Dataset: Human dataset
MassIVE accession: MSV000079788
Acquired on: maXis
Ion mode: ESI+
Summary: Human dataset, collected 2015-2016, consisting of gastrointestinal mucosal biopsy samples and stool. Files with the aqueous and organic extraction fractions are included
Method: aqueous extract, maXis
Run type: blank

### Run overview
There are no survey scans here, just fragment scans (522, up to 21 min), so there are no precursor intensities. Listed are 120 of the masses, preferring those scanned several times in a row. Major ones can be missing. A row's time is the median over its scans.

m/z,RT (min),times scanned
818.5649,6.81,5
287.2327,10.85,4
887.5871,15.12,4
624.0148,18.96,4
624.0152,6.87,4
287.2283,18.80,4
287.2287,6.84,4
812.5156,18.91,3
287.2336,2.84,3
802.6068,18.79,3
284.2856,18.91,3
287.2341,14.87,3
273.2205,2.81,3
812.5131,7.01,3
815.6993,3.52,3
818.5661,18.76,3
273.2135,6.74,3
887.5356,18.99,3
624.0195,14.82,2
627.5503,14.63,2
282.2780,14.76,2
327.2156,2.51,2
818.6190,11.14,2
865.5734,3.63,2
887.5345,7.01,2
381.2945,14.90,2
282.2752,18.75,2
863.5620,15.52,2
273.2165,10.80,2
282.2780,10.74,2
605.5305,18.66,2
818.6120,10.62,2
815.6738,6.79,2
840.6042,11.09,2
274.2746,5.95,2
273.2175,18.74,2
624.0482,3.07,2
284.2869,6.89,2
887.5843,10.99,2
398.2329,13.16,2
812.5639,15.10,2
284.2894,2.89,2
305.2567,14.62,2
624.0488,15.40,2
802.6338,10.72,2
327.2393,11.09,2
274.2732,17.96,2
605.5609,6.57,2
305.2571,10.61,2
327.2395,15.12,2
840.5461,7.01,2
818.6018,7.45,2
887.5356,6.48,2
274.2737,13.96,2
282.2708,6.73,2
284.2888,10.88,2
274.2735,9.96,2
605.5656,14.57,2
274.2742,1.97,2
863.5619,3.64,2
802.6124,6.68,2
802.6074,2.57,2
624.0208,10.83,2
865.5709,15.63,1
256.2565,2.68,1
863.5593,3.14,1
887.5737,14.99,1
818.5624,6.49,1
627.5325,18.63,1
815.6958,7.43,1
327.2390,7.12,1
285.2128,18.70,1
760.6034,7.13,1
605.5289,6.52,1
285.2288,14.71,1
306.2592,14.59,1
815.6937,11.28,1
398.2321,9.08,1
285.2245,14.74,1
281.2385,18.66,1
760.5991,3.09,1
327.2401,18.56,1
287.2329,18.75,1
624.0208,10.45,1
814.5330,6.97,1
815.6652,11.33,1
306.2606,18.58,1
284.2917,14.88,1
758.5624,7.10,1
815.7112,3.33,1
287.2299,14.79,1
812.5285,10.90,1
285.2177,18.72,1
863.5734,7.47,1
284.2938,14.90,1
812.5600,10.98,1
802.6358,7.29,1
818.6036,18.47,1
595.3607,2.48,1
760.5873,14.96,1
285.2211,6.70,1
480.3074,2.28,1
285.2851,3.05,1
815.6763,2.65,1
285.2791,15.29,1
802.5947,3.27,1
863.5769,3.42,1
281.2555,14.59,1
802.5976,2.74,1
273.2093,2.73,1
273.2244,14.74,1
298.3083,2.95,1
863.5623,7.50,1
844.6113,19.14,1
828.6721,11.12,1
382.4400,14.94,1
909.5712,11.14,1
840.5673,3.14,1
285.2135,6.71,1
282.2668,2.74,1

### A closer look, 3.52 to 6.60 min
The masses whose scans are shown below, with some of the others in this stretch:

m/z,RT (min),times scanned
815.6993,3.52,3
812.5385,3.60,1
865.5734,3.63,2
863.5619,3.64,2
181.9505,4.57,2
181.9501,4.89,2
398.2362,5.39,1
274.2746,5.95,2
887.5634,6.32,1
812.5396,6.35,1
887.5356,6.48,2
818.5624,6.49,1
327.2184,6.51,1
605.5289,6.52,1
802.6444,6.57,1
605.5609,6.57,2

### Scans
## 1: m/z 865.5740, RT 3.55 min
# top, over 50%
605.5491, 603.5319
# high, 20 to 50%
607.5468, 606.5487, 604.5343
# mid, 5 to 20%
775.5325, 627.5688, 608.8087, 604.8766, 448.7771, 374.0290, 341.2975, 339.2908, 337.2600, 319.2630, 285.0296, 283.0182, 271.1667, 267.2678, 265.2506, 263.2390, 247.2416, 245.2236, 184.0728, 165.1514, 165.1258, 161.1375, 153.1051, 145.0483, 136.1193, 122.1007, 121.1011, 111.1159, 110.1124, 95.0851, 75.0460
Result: Probably PI 36:1, C45H85O13P, as [M+H]+. Confidence 0.72.
Fragment ions: 627.5688 = C42H75O3+; 607.5468 = C42H71O2+; 605.5491 = C39H73O4+; 603.5319 = C39H71O4+; 339.2908 = C21H39O3+; 337.2600 = C17H37O6+; 319.2630 = C21H35O2+; 285.0296 = C15H10O4P+; 283.0182 = C8H12O9P+; 267.2678 = C18H35O+; 265.2506 = C18H33O+; 247.2416 = C18H31+; 245.2236 = C18H29+; 165.1258 = C11H17O+; 145.0483 = C6H9O4+; 121.1011 = C9H13+; 111.1159 = C8H15+; 95.0851 = C7H11+

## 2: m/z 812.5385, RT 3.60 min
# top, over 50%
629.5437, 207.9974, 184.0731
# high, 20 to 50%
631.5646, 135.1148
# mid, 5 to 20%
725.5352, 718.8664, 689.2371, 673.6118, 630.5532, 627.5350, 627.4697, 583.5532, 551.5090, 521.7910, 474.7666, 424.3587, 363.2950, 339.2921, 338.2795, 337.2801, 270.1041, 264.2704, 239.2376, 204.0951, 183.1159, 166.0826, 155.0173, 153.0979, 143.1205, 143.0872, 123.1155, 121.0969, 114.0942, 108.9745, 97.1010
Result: Tentatively the lipid PS 38:4 (C44H78NO10P, [M+H]+). Confidence 0.57.
Fragment ions: 631.5646 = C41H75O4+; 627.5350 = C41H71O4+; 627.4697 = C36H68O6P+; 424.3587 = C29H46NO+; 338.2795 = C17H41NO3P+; 239.2376 = C16H31O+; 184.0731 = C5H15NO4P+; 183.1159 = C14H15+; 123.1155 = C9H15+; 97.1010 = C7H13+

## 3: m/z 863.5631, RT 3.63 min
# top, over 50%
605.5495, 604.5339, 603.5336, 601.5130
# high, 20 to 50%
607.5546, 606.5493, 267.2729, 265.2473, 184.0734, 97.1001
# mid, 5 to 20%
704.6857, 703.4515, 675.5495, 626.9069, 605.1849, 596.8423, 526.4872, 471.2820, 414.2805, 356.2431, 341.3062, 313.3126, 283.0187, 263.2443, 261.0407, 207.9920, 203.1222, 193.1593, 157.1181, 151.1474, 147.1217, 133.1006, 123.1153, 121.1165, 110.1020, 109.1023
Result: Ion C45H84O13P+, likely [M+H]+ of C45H83O13P; structure open. Confidence 0.74.
Fragment ions: 703.4515 = C37H68O10P+; 605.5495 = C39H73O4+; 603.5336 = C39H71O4+; 341.3062 = C21H41O3+; 283.0187 = C8H12O9P+; 261.0407 = C13H9O6+; 193.1593 = C13H21O+; 151.1474 = C11H19+; 133.1006 = C10H13+; 123.1153 = C9H15+; 97.1001 = C7H13+

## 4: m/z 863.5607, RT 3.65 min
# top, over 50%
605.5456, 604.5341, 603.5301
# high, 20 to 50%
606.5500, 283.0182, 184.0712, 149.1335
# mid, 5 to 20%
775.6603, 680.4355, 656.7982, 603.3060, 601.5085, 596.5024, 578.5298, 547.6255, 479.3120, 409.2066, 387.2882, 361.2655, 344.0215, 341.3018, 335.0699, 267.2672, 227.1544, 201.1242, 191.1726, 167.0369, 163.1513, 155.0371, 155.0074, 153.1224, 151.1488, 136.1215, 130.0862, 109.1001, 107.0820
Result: Ion C45H84O13P+, likely [M+H]+ of C45H83O13P; structure open. Confidence 0.74. Likely class: Glycerophospholipids.
Fragment ions: 603.5301 = C39H71O4+; 479.3120 = C24H48O7P+; 387.2882 = C25H39O3+; 341.3018 = C21H41O3+; 283.0182 = C8H12O9P+; 267.2672 = C18H35O+; 151.1488 = C11H19+; 109.1001 = C8H13+

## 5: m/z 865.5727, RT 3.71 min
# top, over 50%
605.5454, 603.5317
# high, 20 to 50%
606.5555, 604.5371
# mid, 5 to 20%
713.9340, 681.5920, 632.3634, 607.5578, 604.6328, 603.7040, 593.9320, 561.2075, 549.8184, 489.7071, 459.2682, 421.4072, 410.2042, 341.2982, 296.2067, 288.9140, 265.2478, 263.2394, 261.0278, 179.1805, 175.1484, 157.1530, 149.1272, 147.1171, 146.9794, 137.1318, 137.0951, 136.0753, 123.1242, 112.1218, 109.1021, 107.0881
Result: Tentatively the lipid PI 36:1 (C45H85O13P, [M+H]+). A better scan would help confirm this. Confidence 0.63.
Fragment ions: 681.5920 = C42H82O4P+; 603.5317 = C39H71O4+; 179.1805 = C13H23+; 175.1484 = C13H19+; 147.1171 = C11H15+; 137.1318 = C10H17+; 137.0951 = C9H13O+; 109.1021 = C8H13+

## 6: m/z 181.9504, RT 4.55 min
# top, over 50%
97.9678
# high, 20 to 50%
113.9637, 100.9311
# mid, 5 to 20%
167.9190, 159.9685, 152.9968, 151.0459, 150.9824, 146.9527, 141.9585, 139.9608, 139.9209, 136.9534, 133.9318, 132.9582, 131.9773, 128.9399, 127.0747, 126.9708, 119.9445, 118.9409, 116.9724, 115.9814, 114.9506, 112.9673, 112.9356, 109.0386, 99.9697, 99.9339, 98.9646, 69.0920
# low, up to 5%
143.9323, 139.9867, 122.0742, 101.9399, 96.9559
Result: Reads as inorganic or metal-containing ion. Confidence 0.80.

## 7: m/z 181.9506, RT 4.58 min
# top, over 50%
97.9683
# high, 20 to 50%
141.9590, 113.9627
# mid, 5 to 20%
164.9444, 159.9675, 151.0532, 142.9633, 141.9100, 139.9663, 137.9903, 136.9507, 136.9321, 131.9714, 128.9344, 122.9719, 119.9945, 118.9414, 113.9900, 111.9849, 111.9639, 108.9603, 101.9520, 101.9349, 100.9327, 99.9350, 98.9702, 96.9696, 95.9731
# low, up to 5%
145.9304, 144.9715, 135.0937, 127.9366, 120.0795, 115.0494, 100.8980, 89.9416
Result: Reads as inorganic or metal-containing ion. Confidence 0.80.

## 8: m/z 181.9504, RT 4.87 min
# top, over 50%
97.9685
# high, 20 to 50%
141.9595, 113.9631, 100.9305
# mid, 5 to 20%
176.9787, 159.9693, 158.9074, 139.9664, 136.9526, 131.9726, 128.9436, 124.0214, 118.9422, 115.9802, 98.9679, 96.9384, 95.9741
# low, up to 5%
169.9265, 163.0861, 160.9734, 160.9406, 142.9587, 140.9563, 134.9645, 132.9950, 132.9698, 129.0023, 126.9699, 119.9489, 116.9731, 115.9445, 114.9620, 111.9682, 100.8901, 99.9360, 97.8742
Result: Reads as inorganic or metal-containing ion. Confidence 0.80.

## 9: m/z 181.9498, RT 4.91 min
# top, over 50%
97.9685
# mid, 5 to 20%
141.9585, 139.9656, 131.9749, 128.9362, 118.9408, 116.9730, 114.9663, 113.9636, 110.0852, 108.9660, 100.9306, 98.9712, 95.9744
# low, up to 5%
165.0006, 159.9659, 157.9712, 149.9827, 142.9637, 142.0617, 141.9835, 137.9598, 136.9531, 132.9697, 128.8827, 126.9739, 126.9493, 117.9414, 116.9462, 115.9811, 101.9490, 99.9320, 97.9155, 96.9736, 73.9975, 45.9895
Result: Reads as inorganic or metal-containing ion. Confidence 0.80.

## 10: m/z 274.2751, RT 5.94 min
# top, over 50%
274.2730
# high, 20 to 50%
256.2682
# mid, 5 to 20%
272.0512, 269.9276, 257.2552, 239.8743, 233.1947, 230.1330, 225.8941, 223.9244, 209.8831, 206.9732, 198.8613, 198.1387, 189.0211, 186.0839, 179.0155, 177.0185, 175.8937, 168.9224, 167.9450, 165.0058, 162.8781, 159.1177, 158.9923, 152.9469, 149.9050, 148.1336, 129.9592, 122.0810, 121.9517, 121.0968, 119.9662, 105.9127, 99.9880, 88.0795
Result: The ion is C16H36NO2+. A better scan would help confirm this.

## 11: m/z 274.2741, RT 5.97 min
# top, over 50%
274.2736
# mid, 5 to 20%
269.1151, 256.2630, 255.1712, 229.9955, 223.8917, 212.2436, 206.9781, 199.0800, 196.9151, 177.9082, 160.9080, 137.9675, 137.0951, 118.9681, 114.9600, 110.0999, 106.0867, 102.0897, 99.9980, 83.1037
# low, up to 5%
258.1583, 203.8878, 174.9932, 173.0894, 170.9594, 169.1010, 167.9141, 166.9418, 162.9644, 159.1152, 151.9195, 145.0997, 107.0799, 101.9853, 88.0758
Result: Ion formula probably C16H36NO2+.

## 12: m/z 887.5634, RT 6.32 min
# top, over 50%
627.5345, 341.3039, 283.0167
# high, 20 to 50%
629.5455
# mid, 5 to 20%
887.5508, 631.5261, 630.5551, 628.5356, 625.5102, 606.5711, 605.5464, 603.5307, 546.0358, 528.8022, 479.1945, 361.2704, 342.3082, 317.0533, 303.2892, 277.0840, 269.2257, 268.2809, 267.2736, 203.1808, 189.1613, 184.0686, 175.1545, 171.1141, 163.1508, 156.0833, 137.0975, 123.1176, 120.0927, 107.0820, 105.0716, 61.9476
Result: Ion formula probably C45H85NaO13P+. A better scan would help confirm this. Confidence 0.66.
Fragment ions: 887.5508 = C45H85NaO13P+ precursor; 341.3039 = C21H41O3+; 303.2892 = C18H39O3+; 269.2257 = C20H29+; 123.1176 = C9H15+

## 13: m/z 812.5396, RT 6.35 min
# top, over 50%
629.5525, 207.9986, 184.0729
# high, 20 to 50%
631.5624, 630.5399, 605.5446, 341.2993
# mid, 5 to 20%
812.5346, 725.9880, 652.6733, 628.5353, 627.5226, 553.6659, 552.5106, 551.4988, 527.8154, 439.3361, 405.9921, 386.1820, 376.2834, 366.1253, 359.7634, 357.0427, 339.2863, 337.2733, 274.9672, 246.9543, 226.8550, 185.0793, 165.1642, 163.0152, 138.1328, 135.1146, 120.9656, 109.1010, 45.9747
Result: By mass alone: 165.1642 C12H21+, 109.1010 C8H13+. Formula: undetermined. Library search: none.

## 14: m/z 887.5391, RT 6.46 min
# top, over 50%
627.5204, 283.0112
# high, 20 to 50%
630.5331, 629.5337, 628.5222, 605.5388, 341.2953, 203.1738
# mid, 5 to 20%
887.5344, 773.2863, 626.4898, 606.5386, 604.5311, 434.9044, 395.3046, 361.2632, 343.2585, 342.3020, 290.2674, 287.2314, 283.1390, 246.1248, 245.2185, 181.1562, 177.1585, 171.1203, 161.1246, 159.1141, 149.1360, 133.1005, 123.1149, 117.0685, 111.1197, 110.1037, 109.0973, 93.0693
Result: By mass alone: 133.1005 C10H13+, 93.0693 C7H9+. Formula: undetermined. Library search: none.

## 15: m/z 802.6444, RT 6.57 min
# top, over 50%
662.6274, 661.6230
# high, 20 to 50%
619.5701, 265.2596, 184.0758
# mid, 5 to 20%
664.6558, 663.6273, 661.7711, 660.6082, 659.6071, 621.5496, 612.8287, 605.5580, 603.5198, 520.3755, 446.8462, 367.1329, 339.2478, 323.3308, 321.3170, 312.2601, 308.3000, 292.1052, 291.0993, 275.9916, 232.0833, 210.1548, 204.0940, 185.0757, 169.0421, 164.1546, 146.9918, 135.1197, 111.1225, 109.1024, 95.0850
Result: Mass differences fit C2H8NO4P to 661.6230. By mass alone: 95.0850 C7H11+. Formula: undetermined. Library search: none.

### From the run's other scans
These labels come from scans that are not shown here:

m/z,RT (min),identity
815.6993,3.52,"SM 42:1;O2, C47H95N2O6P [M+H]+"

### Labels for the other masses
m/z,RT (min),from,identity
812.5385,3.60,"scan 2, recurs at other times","tentatively PS 38:4, C44H78NO10P [M+H]+ (perhaps background, or a peak's tail)"
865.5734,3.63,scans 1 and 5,"likely PI 36:1, C45H85O13P [M+H]+"
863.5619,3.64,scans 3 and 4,probably C45H83O13P [M+H]+
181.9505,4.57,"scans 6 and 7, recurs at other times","probably an inorganic or metal-containing ion (perhaps background, or a peak's tail)"
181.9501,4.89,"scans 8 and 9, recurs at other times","probably an inorganic or metal-containing ion (perhaps background, or a peak's tail)"
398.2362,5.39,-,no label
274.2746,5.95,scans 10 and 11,probably C16H36NO2+
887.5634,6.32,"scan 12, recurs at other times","tentatively C45H85NaO13P+ (perhaps background, or a peak's tail)"
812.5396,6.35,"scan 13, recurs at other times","no label (perhaps background, or a peak's tail)"
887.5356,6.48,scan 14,no label
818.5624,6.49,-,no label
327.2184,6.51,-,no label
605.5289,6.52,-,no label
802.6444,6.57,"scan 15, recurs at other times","no label (perhaps background, or a peak's tail)"
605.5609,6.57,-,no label